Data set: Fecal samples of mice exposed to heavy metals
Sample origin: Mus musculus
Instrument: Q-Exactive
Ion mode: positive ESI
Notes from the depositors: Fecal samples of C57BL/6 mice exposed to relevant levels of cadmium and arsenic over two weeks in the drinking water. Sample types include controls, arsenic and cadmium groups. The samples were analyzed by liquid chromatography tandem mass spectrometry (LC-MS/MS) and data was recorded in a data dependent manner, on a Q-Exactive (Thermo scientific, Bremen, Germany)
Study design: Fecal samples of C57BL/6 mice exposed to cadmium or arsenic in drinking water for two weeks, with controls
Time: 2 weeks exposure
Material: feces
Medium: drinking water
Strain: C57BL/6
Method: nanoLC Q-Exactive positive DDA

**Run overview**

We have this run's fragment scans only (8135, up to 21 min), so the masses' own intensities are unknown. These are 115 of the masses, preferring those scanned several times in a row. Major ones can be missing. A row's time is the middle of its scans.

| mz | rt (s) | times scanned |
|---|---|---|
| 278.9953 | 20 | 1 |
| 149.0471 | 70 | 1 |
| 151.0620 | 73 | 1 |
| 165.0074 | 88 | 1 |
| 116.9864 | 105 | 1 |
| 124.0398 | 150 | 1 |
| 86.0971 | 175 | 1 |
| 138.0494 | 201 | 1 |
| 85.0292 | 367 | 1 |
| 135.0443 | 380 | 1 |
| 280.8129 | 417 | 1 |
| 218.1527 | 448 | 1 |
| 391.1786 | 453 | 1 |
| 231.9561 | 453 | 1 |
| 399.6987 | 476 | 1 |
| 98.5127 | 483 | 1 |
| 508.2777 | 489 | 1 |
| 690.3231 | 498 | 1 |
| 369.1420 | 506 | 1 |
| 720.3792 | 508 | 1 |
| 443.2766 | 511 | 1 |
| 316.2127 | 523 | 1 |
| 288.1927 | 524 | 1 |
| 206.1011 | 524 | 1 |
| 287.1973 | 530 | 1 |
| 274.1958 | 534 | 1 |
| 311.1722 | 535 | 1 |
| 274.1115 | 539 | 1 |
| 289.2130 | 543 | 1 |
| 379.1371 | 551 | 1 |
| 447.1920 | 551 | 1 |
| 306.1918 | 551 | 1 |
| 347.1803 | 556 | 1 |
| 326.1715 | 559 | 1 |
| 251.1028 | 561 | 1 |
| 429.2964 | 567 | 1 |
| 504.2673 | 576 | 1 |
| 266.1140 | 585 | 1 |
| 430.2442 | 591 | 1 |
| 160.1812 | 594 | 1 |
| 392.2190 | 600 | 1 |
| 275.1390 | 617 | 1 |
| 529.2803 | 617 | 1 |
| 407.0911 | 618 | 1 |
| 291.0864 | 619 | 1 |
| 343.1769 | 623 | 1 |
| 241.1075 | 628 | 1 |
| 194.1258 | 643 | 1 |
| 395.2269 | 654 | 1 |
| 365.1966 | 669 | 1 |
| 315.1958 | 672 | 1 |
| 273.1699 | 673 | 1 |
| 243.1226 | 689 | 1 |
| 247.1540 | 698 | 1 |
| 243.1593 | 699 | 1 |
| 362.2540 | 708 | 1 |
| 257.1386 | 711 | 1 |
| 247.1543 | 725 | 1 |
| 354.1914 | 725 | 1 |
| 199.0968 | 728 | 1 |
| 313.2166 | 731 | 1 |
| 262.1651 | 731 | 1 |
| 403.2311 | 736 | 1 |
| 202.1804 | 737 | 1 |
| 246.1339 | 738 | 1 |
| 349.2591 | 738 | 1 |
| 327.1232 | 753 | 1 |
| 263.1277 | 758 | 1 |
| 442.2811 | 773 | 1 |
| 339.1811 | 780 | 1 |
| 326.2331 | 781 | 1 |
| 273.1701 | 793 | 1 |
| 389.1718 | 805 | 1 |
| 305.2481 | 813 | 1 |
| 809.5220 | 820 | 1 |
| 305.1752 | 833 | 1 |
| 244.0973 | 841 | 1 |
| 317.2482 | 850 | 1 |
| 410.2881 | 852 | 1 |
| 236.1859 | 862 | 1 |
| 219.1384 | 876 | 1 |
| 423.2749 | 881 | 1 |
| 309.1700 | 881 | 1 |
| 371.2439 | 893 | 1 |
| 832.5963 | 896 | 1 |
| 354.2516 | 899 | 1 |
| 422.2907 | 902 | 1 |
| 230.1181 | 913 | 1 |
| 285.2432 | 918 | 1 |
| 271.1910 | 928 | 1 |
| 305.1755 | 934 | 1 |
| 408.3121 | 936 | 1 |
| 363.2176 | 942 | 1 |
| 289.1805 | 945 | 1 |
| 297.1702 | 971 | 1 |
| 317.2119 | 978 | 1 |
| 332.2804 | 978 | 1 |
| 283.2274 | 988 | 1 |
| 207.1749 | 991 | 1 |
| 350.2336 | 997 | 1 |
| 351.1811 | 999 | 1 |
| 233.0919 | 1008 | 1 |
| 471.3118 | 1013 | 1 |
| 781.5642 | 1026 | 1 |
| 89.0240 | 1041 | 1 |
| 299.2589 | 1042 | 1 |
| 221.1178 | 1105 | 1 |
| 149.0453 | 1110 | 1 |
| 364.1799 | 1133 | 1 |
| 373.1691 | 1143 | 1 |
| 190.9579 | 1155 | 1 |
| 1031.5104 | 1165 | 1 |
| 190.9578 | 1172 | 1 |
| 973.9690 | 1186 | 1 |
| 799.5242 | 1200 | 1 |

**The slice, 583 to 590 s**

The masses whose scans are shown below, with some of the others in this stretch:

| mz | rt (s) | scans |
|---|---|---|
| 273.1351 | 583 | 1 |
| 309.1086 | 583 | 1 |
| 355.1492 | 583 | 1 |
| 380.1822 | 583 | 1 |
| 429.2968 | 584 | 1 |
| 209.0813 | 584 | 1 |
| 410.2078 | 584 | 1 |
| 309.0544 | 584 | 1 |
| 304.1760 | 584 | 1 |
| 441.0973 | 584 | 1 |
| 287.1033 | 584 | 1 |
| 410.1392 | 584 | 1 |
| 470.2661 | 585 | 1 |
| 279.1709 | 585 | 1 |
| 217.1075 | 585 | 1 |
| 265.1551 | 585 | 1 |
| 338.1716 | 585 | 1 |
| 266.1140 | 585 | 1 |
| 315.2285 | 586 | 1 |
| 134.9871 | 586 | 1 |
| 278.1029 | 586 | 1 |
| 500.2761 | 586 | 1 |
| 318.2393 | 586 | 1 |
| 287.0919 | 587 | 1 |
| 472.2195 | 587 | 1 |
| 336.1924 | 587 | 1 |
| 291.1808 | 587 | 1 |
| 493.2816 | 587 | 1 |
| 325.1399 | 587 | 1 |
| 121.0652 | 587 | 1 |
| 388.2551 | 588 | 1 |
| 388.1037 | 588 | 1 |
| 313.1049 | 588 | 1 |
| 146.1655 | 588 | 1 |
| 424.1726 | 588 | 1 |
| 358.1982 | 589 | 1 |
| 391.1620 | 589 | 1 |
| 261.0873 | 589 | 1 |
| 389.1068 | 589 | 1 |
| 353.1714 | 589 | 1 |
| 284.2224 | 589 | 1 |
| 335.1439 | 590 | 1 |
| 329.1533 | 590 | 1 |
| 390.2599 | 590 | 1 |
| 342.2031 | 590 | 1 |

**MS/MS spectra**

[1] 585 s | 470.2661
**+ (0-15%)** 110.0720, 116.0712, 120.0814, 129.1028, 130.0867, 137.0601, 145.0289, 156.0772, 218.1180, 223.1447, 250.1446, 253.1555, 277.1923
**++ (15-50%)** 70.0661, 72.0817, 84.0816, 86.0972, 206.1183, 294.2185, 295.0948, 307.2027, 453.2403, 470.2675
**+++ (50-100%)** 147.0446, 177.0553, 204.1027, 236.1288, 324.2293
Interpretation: Ion formula C26H36N3O5+; adduct and structure open.
Fragment ions:
70.0661: C4H8N+
72.0817: C4H10N+
84.0816: C5H10N+
86.0972: C5H12N+
110.0720: C5H8N3+
116.0712: C5H10NO2+
120.0814: C8H10N+
129.1028: C6H13N2O+
130.0867: C6H12NO2+
137.0601: C8H9O2+
145.0289: C9H5O2+
147.0446: C9H7O2+
156.0772: C6H10N3O2+
177.0553: C10H9O3+
204.1027: C12H14NO2+
206.1183: C12H16NO2+
218.1180: C13H16NO2+
223.1447: C12H19N2O2+
236.1288: C13H18NO3+
250.1446: C14H20NO3+
253.1555: C13H21N2O3+
277.1923: C16H25N2O2+
294.2185: C16H28N3O2+
307.2027: C17H27N2O3+
324.2293: C17H30N3O3+
453.2403: C26H33N2O5+ loss of NH3
470.2675: C26H36N3O5+ (precursor)

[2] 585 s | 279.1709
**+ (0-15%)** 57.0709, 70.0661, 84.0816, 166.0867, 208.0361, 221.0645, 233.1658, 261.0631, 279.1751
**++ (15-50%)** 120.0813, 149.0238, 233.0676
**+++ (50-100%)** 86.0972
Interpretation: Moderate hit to H-Leu-Phe-OH, c1ccccc1CC(NC(=O)C(N)CC(C)C)C(=O)O; C15H22N2O3 as [M+H]+. The formula is firmer than the structure. Compound class: Organic acids and derivatives > Carboxylic acids and derivatives.
Fragment ions:
70.0661: C4H8N+
84.0816: C5H10N+
86.0972: C5H12N+
120.0813: C8H10N+
149.0238: C8H5O3+
166.0867: C9H12NO2+

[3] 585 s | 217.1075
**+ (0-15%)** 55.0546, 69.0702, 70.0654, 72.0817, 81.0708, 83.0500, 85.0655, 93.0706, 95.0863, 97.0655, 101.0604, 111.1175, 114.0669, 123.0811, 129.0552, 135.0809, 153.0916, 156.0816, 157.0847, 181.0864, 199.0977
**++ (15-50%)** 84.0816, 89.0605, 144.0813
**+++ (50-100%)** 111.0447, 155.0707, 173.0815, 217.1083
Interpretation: Precursor loses H2O to 199.0977. Low-mass fragments fit 144.0813 C10H10N+, 129.0552 C6H9O3+, 111.1175 C8H15+, 111.0447 C6H7O2+, 101.0604 C5H9O2+, 89.0605 C4H9O2+, 84.0816 C5H10N+, 83.0500 C5H7O+, 72.0817 C4H10N+, 69.0702 C5H9+. No confident formula. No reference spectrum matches.

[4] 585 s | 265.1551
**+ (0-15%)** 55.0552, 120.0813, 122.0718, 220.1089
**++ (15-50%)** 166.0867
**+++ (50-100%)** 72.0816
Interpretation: Likely Valylphenylalanine, CC(C)C(N)C(=O)NC(Cc1ccccc1)C(=O)O or a close isomer (C14H20N2O3, [M+H]+). Likely class: Carboxylic acids and derivatives.
Fragment ions:
55.0552: C4H7+
72.0816: C4H10N+
120.0813: C8H10N+
166.0867: C9H12NO2+ loss of C5H9NO

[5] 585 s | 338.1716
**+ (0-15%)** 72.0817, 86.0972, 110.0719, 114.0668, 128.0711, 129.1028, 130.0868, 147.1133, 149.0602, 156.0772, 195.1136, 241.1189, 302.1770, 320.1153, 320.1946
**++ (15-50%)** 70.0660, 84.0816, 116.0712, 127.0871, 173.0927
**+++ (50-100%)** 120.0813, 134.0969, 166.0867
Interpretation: C16H24N3O5+; most likely C16H23N3O5 as [M+H]+. No structure assigned.
Fragment ions:
70.0660: C4H8N+
72.0817: C4H10N+
84.0816: C5H10N+
86.0972: C5H12N+
110.0719: C5H8N3+
114.0668: C4H8N3O+
116.0712: C5H10NO2+
120.0813: C8H10N+
127.0871: C6H11N2O+
128.0711: C6H10NO2+
129.1028: C6H13N2O+
130.0868: C6H12NO2+
134.0969: C9H12N+
156.0772: C6H10N3O2+
166.0867: C9H12NO2+
173.0927: C7H13N2O3+
195.1136: C10H15N2O2+
241.1189: C11H17N2O4+ loss of C5H7NO

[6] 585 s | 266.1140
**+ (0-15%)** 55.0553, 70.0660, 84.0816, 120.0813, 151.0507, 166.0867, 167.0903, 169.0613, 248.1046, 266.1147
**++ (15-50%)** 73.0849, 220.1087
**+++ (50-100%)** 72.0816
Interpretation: Ion formula C12H16N3O4+; adduct and structure open. Likely class: Carboxylic acids and derivatives.
Fragment ions:
55.0553: C4H7+
70.0660: C4H8N+
72.0816: C4H10N+
120.0813: C8H10N+
151.0507: C7H7N2O2+
166.0867: C9H12NO2+
169.0613: C7H9N2O3+ loss of C5H7NO
220.1087: C11H14N3O2+ loss of CH2O2
248.1046: C12H14N3O3+ loss of H2O
266.1147: C12H16N3O4+ (precursor)

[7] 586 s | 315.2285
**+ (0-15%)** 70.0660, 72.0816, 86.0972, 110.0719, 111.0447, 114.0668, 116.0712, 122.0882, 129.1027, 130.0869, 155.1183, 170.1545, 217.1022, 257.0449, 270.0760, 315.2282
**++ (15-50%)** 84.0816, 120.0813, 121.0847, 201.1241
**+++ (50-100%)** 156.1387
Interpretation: Tentative composition C16H31N2O4+.
Fragment ions:
70.0660: C4H8N+
72.0816: C4H10N+
84.0816: C5H10N+
86.0972: C5H12N+
116.0712: C5H10NO2+
120.0813: C8H10N+
129.1027: C6H13N2O+
130.0869: C6H12NO2+
155.1183: C8H15N2O+
156.1387: C9H18NO+
201.1241: C9H17N2O3+
315.2282: C16H31N2O4+ (precursor)

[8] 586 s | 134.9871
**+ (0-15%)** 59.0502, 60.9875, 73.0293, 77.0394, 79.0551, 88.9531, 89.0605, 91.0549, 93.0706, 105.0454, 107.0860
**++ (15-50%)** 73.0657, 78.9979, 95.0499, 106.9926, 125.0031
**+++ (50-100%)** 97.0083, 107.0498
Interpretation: Precursor loses CO to 106.9926. No confident formula. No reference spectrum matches.

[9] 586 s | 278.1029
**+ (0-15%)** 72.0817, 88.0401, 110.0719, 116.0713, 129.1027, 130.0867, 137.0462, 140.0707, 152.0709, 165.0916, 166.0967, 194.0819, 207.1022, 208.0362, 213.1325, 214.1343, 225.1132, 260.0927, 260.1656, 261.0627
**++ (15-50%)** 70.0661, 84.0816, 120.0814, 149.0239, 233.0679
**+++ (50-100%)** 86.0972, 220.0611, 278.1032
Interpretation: Ion formula C14H16NO5+; adduct and structure open.
Fragment ions:
70.0661: C4H8N+
72.0817: C4H10N+
84.0816: C5H10N+
88.0401: C3H6NO2+
116.0713: C5H10NO2+
120.0814: C8H10N+
130.0867: C6H12NO2+
140.0707: C7H10NO2+
149.0239: C8H5O3+
152.0709: C8H10NO2+
165.0916: C10H13O2+
194.0819: C10H12NO3+ loss of C4H4O2
207.1022: C12H15O3+ loss of C2HNO2
220.0611: C11H10NO4+ loss of C3H6O
260.0927: C14H14NO4+ loss of H2O
278.1032: C14H16NO5+ (precursor)

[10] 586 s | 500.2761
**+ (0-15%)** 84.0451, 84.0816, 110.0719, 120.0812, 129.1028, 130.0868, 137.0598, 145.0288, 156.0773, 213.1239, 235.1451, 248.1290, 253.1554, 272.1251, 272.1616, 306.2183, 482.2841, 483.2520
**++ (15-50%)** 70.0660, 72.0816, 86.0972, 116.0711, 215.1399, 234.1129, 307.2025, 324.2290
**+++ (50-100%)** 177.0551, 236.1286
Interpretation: C27H38N3O6+; most likely C27H37N3O6 as [M+H]+. No structure assigned.
Fragment ions:
70.0660: C4H8N+
72.0816: C4H10N+
84.0816: C5H10N+
86.0972: C5H12N+
110.0719: C5H8N3+
116.0711: C5H10NO2+
120.0812: C8H10N+
129.1028: C6H13N2O+
130.0868: C6H12NO2+
137.0598: C8H9O2+
145.0288: C9H5O2+
156.0773: C6H10N3O2+
177.0551: C10H9O3+
213.1239: C10H17N2O3+
215.1399: C10H19N2O3+
234.1129: C13H16NO3+
236.1286: C13H18NO3+
248.1290: C14H18NO3+
253.1554: C13H21N2O3+
307.2025: C17H27N2O3+
324.2290: C17H30N3O3+
483.2520: C27H35N2O6+ loss of NH3

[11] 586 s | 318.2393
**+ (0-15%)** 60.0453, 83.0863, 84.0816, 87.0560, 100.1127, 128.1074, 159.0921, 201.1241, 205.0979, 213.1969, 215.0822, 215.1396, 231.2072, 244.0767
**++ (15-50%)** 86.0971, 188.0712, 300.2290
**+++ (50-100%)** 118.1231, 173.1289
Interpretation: C15H32N3O4+; most likely C15H31N3O4 as [M+H]+. No structure assigned.
Fragment ions:
60.0453: C2H6NO+
83.0863: C6H11+
84.0816: C5H10N+
86.0971: C5H12N+
87.0560: C3H7N2O+
118.1231: C6H16NO+
128.1074: C7H14NO+
159.0921: C10H11N2+
173.1289: C8H17N2O2+
201.1241: C9H17N2O3+
213.1969: C12H25N2O+
215.1396: C10H19N2O3+
231.2072: C12H27N2O2+ loss of C3H5NO2
300.2290: C15H30N3O3+ loss of H2O

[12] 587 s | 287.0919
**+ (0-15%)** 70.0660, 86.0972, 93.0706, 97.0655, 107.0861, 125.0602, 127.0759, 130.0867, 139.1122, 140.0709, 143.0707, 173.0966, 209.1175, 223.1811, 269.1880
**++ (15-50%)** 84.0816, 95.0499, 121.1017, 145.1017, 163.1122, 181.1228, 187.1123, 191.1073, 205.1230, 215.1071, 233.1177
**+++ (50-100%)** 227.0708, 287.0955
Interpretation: Precursor loses C2H4O2 to 227.0708. Low-mass fragments fit 145.1017 C11H13+, 125.0602 C7H9O2+, 107.0861 C8H11+, 97.0655 C6H9O+, 95.0499 C6H7O+, 93.0706 C7H9+, 86.0972 C5H12N+, 84.0816 C5H10N+, 70.0660 C4H8N+. No confident formula. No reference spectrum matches.

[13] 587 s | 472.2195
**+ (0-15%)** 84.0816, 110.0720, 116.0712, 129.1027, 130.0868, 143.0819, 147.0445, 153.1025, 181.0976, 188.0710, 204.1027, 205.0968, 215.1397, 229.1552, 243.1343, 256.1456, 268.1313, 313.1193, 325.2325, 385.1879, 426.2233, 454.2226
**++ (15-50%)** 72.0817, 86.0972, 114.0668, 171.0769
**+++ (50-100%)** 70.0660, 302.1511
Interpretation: C23H30N5O6+; most likely C23H29N5O6 as [M+H]+. No structure assigned.
Fragment ions:
70.0660: C4H8N+
72.0817: C4H10N+
84.0816: C5H10N+
86.0972: C5H12N+
110.0720: C5H8N3+
114.0668: C4H8N3O+
116.0712: C5H10NO2+
129.1027: C6H13N2O+
130.0868: C6H12NO2+
143.0819: C6H11N2O2+
147.0445: C9H7O2+
153.1025: C8H13N2O+
171.0769: C7H11N2O3+
181.0976: C9H13N2O2+
188.0710: C11H10NO2+
204.1027: C12H14NO2+
205.0968: C9H11N5O+•
215.1397: C10H19N2O3+
229.1552: C11H21N2O3+
243.1343: C11H19N2O4+
256.1456: C15H18N3O+
268.1313: C12H18N3O4+
302.1511: C16H20N3O3+
313.1193: C17H17N2O4+
385.1879: C20H25N4O4+ loss of C3H5NO2

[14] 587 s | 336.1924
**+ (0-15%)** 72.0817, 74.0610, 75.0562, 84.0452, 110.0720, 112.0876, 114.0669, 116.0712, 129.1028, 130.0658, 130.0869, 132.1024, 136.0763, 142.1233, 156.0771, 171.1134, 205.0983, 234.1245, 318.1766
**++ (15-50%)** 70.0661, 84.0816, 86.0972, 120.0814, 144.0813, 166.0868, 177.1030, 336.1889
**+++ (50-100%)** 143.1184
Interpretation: C17H26N3O4+; most likely C17H25N3O4 as [M+H]+. No structure assigned.
Fragment ions:
70.0661: C4H8N+
72.0817: C4H10N+
74.0610: C3H8NO+
75.0562: C2H7N2O+
84.0452: C4H6NO+
84.0816: C5H10N+
86.0972: C5H12N+
110.0720: C5H8N3+
114.0669: C4H8N3O+
116.0712: C5H10NO2+
120.0814: C8H10N+
129.1028: C6H13N2O+
130.0658: C9H8N+
130.0869: C6H12NO2+
132.1024: C6H14NO2+
136.0763: C8H10NO+
142.1233: C8H16NO+
143.1184: C7H15N2O+
144.0813: C10H10N+
166.0868: C9H12NO2+
171.1134: C8H15N2O2+
177.1030: C10H13N2O+
205.0983: C11H13N2O2+
234.1245: C12H16N3O2+

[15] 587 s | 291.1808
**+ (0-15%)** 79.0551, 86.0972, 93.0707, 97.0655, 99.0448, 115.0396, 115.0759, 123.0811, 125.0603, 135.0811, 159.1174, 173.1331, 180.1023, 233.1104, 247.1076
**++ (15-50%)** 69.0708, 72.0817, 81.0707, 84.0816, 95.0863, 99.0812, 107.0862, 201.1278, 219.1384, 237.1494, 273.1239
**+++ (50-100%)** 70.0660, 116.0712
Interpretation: Precursor loses 3 H2O to 237.1494. Low-mass fragments fit 116.0712 C5H10NO2+, 115.0759 C6H11O2+, 115.0396 C5H7O3+, 99.0812 C6H11O+, 99.0448 C5H7O2+, 97.0655 C6H9O+, 95.0863 C7H11+, 86.0972 C5H12N+, 84.0816 C5H10N+, 81.0707 C6H9+, 79.0551 C6H7+, 72.0817 C4H10N+, 70.0660 C4H8N+, 69.0708 C5H9+. No confident formula. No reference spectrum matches.

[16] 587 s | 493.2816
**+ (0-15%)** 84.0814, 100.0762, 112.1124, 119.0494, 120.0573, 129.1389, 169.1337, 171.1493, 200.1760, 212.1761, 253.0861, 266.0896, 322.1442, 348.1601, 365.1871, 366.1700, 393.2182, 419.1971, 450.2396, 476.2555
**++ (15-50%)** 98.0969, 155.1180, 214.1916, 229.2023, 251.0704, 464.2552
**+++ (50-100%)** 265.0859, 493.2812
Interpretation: Tentatively O=C1C2c3cc(ccc3OC2c2ccc(O)cc2)C2CC(O)=NCCCN1CCCCNCCCN2 or a related isomer (C28H36N4O4, [M+H]+). Likely class: 2-arylbenzofuran flavonoids.
Ranked candidates for C28H36N4O4 [M+H]+:
35% O=C1C2c3cc(ccc3OC2c2ccc(O)cc2)C2CC(O)=NCCCN1CCCCNCCCN2
12% O=C1CC2NCCCNCCCCN(CCCN1)C(=O)C=Cc1ccc(O)c(c1)Oc1ccc2cc1
11% O=C1CC2NCCCNCCCCN(CCCN1)C(=O)C1c3c(cccc32)OC1c1ccc(O)cc1
6% O=C1CC2NCCCCNCCCN(CCCN1)C(=O)C1c3cc2ccc3OC1c1ccc(O)cc1
36% not listed
Fragment ions:
84.0814: C5H10N+
98.0969: C6H12N+
100.0762: C5H10NO+
112.1124: C7H14N+
119.0494: C8H7O+
129.1389: C7H17N2+
155.1180: C8H15N2O+
169.1337: C9H17N2O+
171.1493: C9H19N2O+
212.1761: C11H22N3O+
214.1916: C11H24N3O+
229.2023: C11H25N4O+
348.1601: C22H22NO3+
365.1871: C22H25N2O3+
393.2182: C24H29N2O3+
419.1971: C25H27N2O4+ loss of C3H10N2
450.2396: C26H32N3O4+ loss of C2H5N
464.2552: C27H34N3O4+ loss of CH3N
476.2555: C28H34N3O4+ loss of NH3
493.2812: C28H37N4O4+ (precursor)

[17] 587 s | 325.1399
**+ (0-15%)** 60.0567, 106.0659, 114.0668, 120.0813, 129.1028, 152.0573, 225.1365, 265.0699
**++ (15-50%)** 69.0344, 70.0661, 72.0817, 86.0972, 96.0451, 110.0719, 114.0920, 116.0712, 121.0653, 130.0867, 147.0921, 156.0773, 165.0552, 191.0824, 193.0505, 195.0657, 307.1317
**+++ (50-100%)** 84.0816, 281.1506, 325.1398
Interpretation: Tentative composition C15H21N2O6+.
Ranked candidates for C15H20N2O6 [M+H]+:
5% CC(C)CC(N=CC=C1C=C(C(=O)O)NC(C(=O)O)C1)C(=O)O
5% O=C(O)CCCCCNC=CC1=CC(C(=O)O)=NC(C(=O)O)C1 (in silico)
3% CCC(C)C(N=CC=C1C=C(C(=O)O)NC(C(=O)O)C1)C(=O)O
87% not listed
Fragment ions:
69.0344: C4H5O+
70.0661: C4H8N+
72.0817: C4H10N+
84.0816: C5H10N+
86.0972: C5H12N+
96.0451: C5H6NO+
106.0659: C7H8N+
114.0920: C6H12NO+
116.0712: C5H10NO2+
120.0813: C8H10N+
121.0653: C8H9O+
129.1028: C6H13N2O+
130.0867: C6H12NO2+
147.0921: C9H11N2+
165.0552: C9H9O3+
191.0824: C10H11N2O2+
193.0505: C10H9O4+
195.0657: C10H11O4+
225.1365: C12H19NO3+•
281.1506: C14H21N2O4+ loss of CO2
307.1317: C15H19N2O5+ loss of H2O
325.1398: C15H21N2O6+ (precursor)

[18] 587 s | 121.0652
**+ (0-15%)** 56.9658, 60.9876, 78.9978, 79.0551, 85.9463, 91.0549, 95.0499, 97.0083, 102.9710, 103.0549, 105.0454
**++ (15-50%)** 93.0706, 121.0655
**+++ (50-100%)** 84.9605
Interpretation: Ion formula C8H9O+; adduct and structure open. May be an in-source fragment. Some main peaks are unassigned, so the spectrum may be mixed.

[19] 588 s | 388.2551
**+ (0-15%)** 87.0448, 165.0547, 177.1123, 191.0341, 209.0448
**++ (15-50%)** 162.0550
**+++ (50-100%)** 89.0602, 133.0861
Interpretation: Ion formula C16H38NO9+; adduct and structure open. Likely class: Organooxygen compounds.
Fragment ions:
89.0602: C4H9O2+
133.0861: C6H13O3+
162.0550: C9H8NO2+
165.0547: C9H9O3+
177.1123: C8H17O4+

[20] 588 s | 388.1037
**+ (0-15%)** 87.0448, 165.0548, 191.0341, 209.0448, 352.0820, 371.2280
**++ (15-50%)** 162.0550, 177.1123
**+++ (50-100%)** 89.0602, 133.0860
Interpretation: Tentative composition C19H18NO8+.
Fragment ions:
89.0602: C4H9O2+
162.0550: C9H8NO2+
165.0548: C9H9O3+
191.0341: C10H7O4+
209.0448: C10H9O5+

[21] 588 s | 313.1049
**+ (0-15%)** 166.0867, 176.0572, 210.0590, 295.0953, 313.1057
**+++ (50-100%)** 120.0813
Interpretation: [M+H]+ of C14H12N6O3, probably Pteroic acid, Nc1nc(O)c2nc(CNc3ccc(C(=O)O)cc3)cnc2n1. Likely class: Pteridines and derivatives.
Ranked candidates for C14H12N6O3 [M+H]+:
88% Pteroic acid, Nc1nc(O)c2nc(CNc3ccc(C(=O)O)cc3)cnc2n1
12% not listed
Fragment ions:
120.0813: C8H10N+
176.0572: C7H6N5O+ from *Cc1cnc2nc(N)nc(O)c2n1
295.0953: C14H11N6O2+ loss of H2O
313.1057: C14H13N6O3+ (precursor)

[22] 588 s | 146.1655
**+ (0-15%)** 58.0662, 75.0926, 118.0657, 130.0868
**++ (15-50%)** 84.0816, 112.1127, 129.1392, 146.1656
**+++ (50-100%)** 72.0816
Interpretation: Neutral formula C7H19N3 ([M+H]+); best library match spermidine, SMILES NCCCCNCCCN. Class: Organic nitrogen compounds > Organonitrogen compounds.
Fragment ions:
58.0662: C3H8N+ loss of C4H12N2
72.0816: C4H10N+ from *CCCCN
75.0926: C3H11N2+ loss of C4H9N
129.1392: C7H17N2+ loss of NH3
146.1656: C7H20N3+ (precursor)

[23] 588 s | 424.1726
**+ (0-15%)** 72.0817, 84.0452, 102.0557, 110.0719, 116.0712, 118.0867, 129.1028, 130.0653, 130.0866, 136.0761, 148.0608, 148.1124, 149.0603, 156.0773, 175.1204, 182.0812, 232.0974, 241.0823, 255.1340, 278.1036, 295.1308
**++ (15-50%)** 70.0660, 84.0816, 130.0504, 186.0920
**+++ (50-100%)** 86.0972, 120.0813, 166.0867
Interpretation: C19H26N3O8+; most likely C19H25N3O8 as [M+H]+. No structure assigned. Likely class: Carboxylic acids and derivatives.
Ranked candidates for C19H25N3O8 [M+H]+:
17% NC(CCC(=O)NC(CCC(=O)NC(Cc1ccccc1)C(=O)O)C(=O)O)C(=O)O (in silico)
3% NC(CCC(=O)NC(CCC(=O)O)C(=O)NC(Cc1ccccc1)C(=O)O)C(=O)O (in silico)
80% not listed
Fragment ions:
70.0660: C4H8N+
72.0817: C4H10N+
84.0452: C4H6NO+
84.0816: C5H10N+
86.0972: C5H12N+
102.0557: C4H8NO2+
110.0719: C5H8N3+
116.0712: C5H10NO2+
120.0813: C8H10N+
129.1028: C6H13N2O+
130.0504: C5H8NO3+
130.0653: C9H8N+
130.0866: C6H12NO2+
148.0608: C5H10NO4+
148.1124: C10H14N+
149.0603: C9H9O2+
156.0773: C6H10N3O2+
166.0867: C9H12NO2+
186.0920: C12H12NO+
232.0974: C13H14NO3+
241.0823: C10H13N2O5+
255.1340: C12H19N2O4+
278.1036: C14H16NO5+
295.1308: C14H19N2O5+

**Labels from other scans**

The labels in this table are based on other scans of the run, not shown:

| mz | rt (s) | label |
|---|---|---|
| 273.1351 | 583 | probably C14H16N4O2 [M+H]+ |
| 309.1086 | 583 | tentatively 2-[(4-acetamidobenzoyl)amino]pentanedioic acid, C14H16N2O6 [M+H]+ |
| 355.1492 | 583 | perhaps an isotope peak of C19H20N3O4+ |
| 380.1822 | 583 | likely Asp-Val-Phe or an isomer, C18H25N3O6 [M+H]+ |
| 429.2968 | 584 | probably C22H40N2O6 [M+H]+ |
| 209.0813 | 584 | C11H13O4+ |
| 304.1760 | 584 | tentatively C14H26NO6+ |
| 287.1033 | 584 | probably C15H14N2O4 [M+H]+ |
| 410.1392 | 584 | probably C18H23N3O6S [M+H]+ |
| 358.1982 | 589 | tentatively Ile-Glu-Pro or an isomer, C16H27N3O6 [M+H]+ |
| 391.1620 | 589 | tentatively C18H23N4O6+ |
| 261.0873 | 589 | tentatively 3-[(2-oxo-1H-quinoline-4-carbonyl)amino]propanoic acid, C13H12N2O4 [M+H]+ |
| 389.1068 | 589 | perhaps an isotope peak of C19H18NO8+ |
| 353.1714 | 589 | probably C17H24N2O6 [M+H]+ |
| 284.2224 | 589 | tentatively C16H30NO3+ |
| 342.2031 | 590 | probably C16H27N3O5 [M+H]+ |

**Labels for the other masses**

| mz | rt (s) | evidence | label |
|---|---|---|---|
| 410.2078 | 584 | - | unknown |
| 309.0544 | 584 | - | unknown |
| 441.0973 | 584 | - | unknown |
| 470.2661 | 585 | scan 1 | C26H36N3O5+ |
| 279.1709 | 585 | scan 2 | tentatively H-Leu-Phe-OH or an isomer, C15H22N2O3 [M+H]+ |
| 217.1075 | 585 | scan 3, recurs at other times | unknown (perhaps background, or a peak's tail) |
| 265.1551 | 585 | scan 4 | likely Valylphenylalanine or an isomer, C14H20N2O3 [M+H]+ |
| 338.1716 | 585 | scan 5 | probably C16H23N3O5 [M+H]+ |
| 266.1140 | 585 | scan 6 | C12H16N3O4+ |
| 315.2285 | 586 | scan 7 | tentatively C16H31N2O4+ |
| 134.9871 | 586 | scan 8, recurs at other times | unknown (perhaps background, or a peak's tail) |
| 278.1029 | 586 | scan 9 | C14H16NO5+ |
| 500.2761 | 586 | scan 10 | probably C27H37N3O6 [M+H]+ |
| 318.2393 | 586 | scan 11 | probably C15H31N3O4 [M+H]+ |
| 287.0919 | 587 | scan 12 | unknown |
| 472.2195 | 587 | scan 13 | probably C23H29N5O6 [M+H]+ |
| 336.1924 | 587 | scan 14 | probably C17H25N3O4 [M+H]+ |
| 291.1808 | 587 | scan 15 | unknown |
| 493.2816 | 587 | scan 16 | tentatively O=C1C2c3cc(ccc3OC2c2ccc(O)cc2)C2CC(O)=NCCCN1CCCCNCCCN2 or an isomer, C28H36N4O4 [M+H]+ |
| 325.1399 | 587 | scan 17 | tentatively C15H21N2O6+ |
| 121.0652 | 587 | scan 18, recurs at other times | probably C8H9O+ (the spectrum may be mixed) (perhaps background, or a peak's tail) |
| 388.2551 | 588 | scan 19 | C16H38NO9+ |
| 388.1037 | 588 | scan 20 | tentatively C19H18NO8+ |
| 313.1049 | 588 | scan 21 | likely Pteroic acid, C14H12N6O3 [M+H]+ |
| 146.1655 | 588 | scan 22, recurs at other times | putatively spermidine, C7H19N3 [M+H]+ (perhaps background, or a peak's tail) |
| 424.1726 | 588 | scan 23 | probably C19H25N3O8 [M+H]+ |
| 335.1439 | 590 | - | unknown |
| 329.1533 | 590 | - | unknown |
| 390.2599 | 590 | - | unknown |